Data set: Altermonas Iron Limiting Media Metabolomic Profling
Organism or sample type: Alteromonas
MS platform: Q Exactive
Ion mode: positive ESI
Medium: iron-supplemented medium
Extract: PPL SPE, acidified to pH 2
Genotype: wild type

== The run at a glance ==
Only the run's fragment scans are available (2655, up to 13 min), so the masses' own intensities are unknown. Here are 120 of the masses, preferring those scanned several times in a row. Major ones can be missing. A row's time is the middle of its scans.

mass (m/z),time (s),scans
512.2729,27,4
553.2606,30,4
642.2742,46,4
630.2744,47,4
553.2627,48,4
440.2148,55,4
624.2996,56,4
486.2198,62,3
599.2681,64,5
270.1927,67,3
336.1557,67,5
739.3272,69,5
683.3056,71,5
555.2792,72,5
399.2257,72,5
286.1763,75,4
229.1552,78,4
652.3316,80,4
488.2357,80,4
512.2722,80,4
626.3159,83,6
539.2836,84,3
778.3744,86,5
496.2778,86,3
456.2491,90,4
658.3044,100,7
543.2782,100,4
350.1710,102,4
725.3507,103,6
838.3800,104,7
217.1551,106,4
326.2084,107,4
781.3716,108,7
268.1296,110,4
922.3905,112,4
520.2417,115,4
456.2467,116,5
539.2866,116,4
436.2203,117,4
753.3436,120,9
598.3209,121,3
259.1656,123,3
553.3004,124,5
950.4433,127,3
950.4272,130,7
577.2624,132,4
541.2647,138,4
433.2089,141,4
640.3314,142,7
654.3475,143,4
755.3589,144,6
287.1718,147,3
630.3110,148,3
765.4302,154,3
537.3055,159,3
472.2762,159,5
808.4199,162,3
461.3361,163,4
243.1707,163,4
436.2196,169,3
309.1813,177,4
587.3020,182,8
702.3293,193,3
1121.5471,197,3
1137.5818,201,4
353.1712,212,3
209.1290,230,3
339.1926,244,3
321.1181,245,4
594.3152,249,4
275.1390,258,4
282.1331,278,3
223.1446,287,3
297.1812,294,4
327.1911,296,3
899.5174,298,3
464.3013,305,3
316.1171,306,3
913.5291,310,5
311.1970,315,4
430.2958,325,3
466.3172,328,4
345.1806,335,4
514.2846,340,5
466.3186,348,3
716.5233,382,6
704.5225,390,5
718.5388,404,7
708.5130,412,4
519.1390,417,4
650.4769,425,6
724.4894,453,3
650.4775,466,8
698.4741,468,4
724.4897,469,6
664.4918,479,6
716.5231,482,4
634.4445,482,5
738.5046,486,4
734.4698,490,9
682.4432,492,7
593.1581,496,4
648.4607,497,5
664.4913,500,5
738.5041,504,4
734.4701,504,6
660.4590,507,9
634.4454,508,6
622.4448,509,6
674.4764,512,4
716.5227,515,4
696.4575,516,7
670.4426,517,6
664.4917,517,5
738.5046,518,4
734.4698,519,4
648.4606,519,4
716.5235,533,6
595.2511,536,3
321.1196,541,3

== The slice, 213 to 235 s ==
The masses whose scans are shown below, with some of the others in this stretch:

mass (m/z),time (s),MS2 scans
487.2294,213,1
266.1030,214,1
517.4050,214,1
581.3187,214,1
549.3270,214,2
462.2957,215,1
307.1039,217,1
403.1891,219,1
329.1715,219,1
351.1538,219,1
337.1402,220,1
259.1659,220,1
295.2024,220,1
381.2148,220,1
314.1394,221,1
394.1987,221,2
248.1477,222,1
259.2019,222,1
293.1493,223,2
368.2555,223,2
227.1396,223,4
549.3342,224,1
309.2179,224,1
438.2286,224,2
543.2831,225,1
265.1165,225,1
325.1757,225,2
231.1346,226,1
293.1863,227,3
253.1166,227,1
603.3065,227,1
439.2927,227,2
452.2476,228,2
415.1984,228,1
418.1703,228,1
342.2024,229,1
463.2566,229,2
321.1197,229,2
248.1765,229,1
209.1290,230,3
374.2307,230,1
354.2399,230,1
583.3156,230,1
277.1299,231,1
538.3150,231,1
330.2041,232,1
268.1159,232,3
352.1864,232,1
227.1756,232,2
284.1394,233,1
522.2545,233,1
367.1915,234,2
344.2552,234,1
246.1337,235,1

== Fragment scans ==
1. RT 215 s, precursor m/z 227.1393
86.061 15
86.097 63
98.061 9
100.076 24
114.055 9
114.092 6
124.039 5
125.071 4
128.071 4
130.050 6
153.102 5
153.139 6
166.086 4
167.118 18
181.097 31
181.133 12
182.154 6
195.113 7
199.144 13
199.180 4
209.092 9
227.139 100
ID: Fragments: 181.097 C9H13N2O2+, 100.076 C5H10NO+, 86.097 C5H12N+. C11H19N2O3+; most likely C11H18N2O3 as [M+H]+. No structure assigned. Likely class: Carboxylic acids and derivatives.
Candidates for C11H18N2O3 [M+H]+, with the chance of each:
- cyclo(L-Leu-L-4-Hyp), CC(C)CC1NC(=O)C2CC(O)CN2C1=O (15%)
- CC(C)CC1NC(=O)C2C(O)CCN2C1=O (11%)
- CCC(C)C1NC(=O)C2CC(O)CN2C1=O (6%)
- CCC(C)C1NC(=O)C2C(O)CCN2C1=O (4%)
- CC(C)CC1N=C(O)C2CCC(O)N2C1=O (3%)
- none of these (61%)

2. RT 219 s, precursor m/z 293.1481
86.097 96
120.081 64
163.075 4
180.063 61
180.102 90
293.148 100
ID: C13H22N2NaO4+; most likely C13H22N2O4 as [M+Na]+. No structure assigned. Likely class: Carboxylic acids and derivatives. This ion alone may not settle the call.

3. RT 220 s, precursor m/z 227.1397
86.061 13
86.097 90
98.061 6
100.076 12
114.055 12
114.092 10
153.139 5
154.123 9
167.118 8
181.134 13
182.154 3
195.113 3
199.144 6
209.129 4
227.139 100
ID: Fragments: 181.134 C10H17N2O+, 114.092 C6H12NO+, 114.055 C5H8NO2+, 100.076 C5H10NO+, 86.097 C5H12N+, 86.061 C4H8NO+. C11H19N2O3+; most likely C11H18N2O3 as [M+H]+. No structure assigned. Likely class: Carboxylic acids and derivatives.
Candidates for C11H18N2O3 [M+H]+, with the chance of each:
- CC(C)CC1NC(=O)C2C(O)CCN2C1=O (27%)
- cyclo(L-Leu-L-4-Hyp), CC(C)CC1NC(=O)C2CC(O)CN2C1=O (12%)
- cyclo(2-Hydroxy-Pro-Leu), CC(C)CC1NC(=O)C2(O)CCCN2C1=O (9%)
- CCC(C)C1NC(=O)C2C(O)CCN2C1=O (6%)
- CC(C)CC1N=C(O)C2CCC(O)N2C1=O (6%)
- none of these (40%)

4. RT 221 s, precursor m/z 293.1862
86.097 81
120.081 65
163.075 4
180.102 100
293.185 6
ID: The ion is C16H25N2O3+. Likely class: Carboxylic acids and derivatives.

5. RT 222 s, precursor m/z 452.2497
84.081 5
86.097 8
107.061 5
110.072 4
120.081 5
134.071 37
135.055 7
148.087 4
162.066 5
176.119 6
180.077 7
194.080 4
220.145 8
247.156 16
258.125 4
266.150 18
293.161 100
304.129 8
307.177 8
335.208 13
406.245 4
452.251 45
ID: Tentative composition C20H38NO10+. This spectrum alone may not be enough to confirm it.

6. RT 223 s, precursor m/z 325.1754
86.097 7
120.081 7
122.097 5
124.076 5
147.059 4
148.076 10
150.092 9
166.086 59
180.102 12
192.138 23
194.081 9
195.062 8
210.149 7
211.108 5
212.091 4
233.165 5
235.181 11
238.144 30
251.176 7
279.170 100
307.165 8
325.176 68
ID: Fragment formulas: 279.170 C15H23N2O3+, 238.144 C13H20NO3+, 235.181 C14H23N2O+, 192.138 C12H18NO+, 180.102 C10H14NO2+, 166.086 C9H12NO2+. C16H25N2O5+; most likely C16H24N2O5 as [M+H]+. No structure assigned. Likely class: Carboxylic acids and derivatives.

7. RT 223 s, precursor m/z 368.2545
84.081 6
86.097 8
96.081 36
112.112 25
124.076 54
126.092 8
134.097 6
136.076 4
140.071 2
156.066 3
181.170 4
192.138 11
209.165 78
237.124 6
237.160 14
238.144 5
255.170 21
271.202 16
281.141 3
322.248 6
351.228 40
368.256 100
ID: Assigned ions: 351.228 C19H31N2O4+, 209.165 C12H21N2O+, 124.076 C7H10NO+. Tentative composition C19H34N3O4+.

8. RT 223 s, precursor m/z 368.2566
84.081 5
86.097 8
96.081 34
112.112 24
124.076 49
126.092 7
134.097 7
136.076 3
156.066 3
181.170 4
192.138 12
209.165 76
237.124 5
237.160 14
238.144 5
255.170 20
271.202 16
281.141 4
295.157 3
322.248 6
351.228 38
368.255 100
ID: Peaks explained: 351.228 C19H31N2O4+, 255.170 C13H23N2O3+, 209.165 C12H21N2O+, 124.076 C7H10NO+, 112.112 C7H14N+, 96.081 C6H10N+. Tentative composition C19H34N3O4+.

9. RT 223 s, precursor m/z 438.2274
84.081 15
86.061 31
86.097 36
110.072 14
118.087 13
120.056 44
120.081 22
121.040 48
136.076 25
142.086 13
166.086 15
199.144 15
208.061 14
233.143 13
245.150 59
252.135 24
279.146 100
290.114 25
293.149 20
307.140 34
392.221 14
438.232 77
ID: Mass differences fit CH2O2 to 392.221. By mass alone: 136.076 C8H10NO+, 120.081 C8H10N+, 120.056 C6H6N3+, 86.097 C5H12N+, 86.061 C4H8NO+. Possible markers: 136.076 (tyrosine immonium), 120.081 (phenylalanine immonium), 86.097 (leucine or isoleucine immonium).

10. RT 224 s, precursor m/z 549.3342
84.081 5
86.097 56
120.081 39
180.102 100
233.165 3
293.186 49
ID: By mass alone: 120.081 C8H10N+, 86.097 C5H12N+, 84.081 C5H10N+. Possible markers: 120.081 (phenylalanine immonium), 86.097 (leucine or isoleucine immonium). Tentative formulas, best first: C33H45N2O5+, score 0.09.

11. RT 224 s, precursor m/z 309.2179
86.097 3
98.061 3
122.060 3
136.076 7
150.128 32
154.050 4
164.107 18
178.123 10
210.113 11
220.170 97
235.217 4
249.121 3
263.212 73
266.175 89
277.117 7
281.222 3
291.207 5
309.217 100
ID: Assigned product ions: 266.175 C15H24NO3+, 263.212 C16H27N2O+, 220.170 C14H22NO+, 150.128 C10H16N+. C17H29N2O3+; most likely C17H28N2O3 as [M+H]+. No structure assigned.

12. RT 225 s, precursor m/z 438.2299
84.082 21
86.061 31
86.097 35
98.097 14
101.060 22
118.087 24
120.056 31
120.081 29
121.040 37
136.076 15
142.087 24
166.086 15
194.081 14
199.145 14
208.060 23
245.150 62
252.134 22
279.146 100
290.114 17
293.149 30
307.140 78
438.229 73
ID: By mass alone: 142.087 C7H12NO2+, 120.081 C8H10N+, 120.056 C6H6N3+, 86.097 C5H12N+, 86.061 C4H8NO+. Possible markers: 120.081 (phenylalanine immonium), 86.097 (leucine or isoleucine immonium).

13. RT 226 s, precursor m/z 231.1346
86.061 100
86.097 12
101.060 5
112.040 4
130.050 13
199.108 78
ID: Peaks explained: 199.108 C9H15N2O3+, 130.050 C5H8NO3+, 86.061 C4H8NO+. C10H19N2O4+; most likely C10H18N2O4 as [M+H]+. No structure assigned.

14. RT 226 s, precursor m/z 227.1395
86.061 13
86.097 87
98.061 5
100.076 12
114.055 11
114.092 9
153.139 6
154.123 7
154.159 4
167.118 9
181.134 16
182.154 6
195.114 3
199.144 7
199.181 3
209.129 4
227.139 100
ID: Fragment formulas: 181.134 C10H17N2O+, 100.076 C5H10NO+, 86.097 C5H12N+, 86.061 C4H8NO+. The ion is C11H19N2O3+. Likely class: Carboxylic acids and derivatives.

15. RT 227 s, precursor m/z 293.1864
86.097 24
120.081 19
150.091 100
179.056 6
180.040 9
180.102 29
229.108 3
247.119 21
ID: Fragments: 180.102 C10H14NO2+, 150.091 C9H12NO+, 86.097 C5H12N+. C16H25N2O3+; most likely C16H24N2O3 as [M+H]+. No structure assigned. Likely class: Carboxylic acids and derivatives.

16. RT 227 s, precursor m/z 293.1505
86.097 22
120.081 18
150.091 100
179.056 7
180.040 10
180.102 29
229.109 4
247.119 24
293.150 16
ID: By mass alone: 120.081 C8H10N+, 86.097 C5H12N+. Possible markers: 120.081 (phenylalanine immonium), 86.097 (leucine or isoleucine immonium). Tentative formulas, best first: C15H21N2O4+, score 0.35.

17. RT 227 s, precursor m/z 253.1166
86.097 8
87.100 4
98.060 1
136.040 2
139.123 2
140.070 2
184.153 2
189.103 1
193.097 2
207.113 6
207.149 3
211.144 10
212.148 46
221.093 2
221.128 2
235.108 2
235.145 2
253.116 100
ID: Elutes with scan 13, and together they fit one molecule, C10H18N2O4, as [M+H]+ there and [M+Na]+ here. So this ion is probably C10H18N2NaO4+.

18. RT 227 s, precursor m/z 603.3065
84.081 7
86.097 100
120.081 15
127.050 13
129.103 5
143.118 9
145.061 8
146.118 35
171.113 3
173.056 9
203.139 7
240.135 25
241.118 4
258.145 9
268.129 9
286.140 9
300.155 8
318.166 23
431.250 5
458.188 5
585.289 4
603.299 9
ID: By mass alone: 146.118 C7H16NO2+, 143.118 C7H15N2O+, 127.050 C5H7N2O2+, 120.081 C8H10N+, 86.097 C5H12N+. Possible markers: 86.097 (leucine or isoleucine immonium).

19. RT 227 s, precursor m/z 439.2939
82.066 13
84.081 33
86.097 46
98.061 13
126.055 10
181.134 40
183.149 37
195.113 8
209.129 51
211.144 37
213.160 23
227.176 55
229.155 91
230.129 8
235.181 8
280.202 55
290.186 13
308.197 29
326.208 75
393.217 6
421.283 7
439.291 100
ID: Assigned product ions: 326.208 C16H28N3O4+, 280.202 C15H26N3O2+, 229.155 C11H21N2O3+. C22H39N4O5+; most likely C22H38N4O5 as [M+H]+. No structure assigned.

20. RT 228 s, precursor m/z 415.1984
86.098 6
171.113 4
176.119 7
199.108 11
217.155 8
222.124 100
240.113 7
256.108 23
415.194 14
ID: Fragments: 256.108 C14H14N3O2+, 222.124 C11H16N3O2+. C21H27N4O5+; most likely C21H26N4O5 as [M+H]+. No structure assigned. Likely class: Carboxylic acids and derivatives.

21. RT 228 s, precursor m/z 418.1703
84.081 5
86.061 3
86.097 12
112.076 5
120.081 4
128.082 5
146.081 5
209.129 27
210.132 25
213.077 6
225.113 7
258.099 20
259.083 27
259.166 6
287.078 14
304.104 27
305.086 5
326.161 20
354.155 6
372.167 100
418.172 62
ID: By mass alone: 112.076 C6H10NO+, 86.097 C5H12N+, 84.081 C5H10N+.

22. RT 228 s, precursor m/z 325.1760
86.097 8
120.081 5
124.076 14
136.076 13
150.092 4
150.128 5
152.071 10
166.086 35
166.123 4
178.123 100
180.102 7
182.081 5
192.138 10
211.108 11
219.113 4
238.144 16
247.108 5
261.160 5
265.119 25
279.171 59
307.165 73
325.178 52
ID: Mass differences fit H2O to 307.165, CH2O2 to 279.171. Tentative composition C16H25N2O5+. A better scan would help confirm this.

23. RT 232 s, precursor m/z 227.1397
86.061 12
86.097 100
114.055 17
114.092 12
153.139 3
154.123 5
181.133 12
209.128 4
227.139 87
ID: Assigned product ions: 114.092 C6H12NO+, 114.055 C5H8NO2+, 86.097 C5H12N+. The ion is C11H19N2O3+. Likely class: Carboxylic acids and derivatives.

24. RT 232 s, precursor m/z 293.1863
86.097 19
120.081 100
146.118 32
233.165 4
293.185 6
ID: Fragments: 146.118 C7H16NO2+, 120.081 C8H10N+, 86.097 C5H12N+. The ion is C16H25N2O3+. Likely class: Carboxylic acids and derivatives.

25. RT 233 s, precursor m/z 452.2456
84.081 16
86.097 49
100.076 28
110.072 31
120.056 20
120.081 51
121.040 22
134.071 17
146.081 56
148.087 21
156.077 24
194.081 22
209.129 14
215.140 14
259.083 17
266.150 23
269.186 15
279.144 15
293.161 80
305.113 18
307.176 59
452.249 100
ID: By mass alone: 146.081 C6H12NO3+, 120.081 C8H10N+, 110.072 C5H8N3+, 100.076 C5H10NO+, 86.097 C5H12N+. Possible markers: 120.081 (phenylalanine immonium), 110.072 (histidine immonium), 86.097 (leucine or isoleucine immonium).

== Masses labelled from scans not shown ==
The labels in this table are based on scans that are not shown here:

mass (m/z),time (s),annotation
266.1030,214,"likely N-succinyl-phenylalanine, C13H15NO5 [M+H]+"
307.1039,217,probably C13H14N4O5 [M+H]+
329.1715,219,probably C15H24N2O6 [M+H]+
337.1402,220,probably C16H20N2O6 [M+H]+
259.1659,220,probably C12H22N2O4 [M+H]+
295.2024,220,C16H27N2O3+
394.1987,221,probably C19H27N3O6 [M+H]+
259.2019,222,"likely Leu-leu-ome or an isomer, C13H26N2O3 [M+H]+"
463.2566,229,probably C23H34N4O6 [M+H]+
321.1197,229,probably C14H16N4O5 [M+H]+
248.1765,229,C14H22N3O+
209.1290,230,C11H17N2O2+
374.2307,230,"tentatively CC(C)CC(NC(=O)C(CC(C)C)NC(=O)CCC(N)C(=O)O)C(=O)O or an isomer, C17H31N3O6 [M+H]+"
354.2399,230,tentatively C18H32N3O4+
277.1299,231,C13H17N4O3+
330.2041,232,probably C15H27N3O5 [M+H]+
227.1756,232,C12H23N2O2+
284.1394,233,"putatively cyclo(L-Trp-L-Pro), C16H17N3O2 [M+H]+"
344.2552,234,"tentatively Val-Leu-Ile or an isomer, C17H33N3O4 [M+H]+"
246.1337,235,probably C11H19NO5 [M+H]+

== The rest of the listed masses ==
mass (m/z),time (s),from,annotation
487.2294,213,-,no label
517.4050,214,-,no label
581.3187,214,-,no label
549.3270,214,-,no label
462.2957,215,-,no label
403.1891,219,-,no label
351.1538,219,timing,probably [M+Na]+ of the molecule that gives 329.1715 (C15H24N2O6)
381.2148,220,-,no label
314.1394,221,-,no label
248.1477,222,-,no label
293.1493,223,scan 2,probably C13H22N2O4 [M+Na]+
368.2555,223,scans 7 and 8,tentatively C19H34N3O4+
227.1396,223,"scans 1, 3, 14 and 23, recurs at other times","probably C11H18N2O3 [M+H]+ (perhaps background, or a peak's tail)"
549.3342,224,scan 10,no label
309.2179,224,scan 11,probably C17H28N2O3 [M+H]+
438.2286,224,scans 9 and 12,no label
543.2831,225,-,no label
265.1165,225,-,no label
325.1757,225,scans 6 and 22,probably C16H24N2O5 [M+H]+
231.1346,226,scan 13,probably C10H18N2O4 [M+H]+
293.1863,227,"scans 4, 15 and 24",probably C16H24N2O3 [M+H]+
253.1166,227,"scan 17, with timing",probably [M+Na]+ of the molecule that gives 231.1346 (C10H18N2O4)
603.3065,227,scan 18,no label
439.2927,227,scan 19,probably C22H38N4O5 [M+H]+
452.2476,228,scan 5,tentatively C20H38NO10+
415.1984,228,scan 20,probably C21H26N4O5 [M+H]+
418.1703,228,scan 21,no label
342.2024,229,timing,probably [M+NH4]+ of the molecule that gives 325.1757 (C16H24N2O5)
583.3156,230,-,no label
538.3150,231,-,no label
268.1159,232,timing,probably [M+Na]+ of the molecule that gives 246.1337 (C11H19NO5)
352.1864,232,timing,probably [M+Na]+ of the molecule that gives 330.2041 (C15H27N3O5)
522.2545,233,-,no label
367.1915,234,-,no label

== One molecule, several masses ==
- At 219 s, 2 masses probably come from one molecule, C15H24N2O6: 329.1715 [M+H]+ and 351.1538 [M+Na]+.
- At 225 s, 2 masses probably come from one molecule, C16H24N2O5: 325.1757 [M+H]+ and 342.2024 [M+NH4]+.
- At 226 s, 2 masses probably come from one molecule, C10H18N2O4: 231.1346 [M+H]+ and 253.1166 [M+Na]+.
- At 232 s, 2 masses probably come from one molecule, C15H27N3O5: 330.2041 [M+H]+ and 352.1864 [M+Na]+.
- At 235 s, 2 masses probably come from one molecule, C11H19NO5: 246.1337 [M+H]+ and 268.1159 [M+Na]+.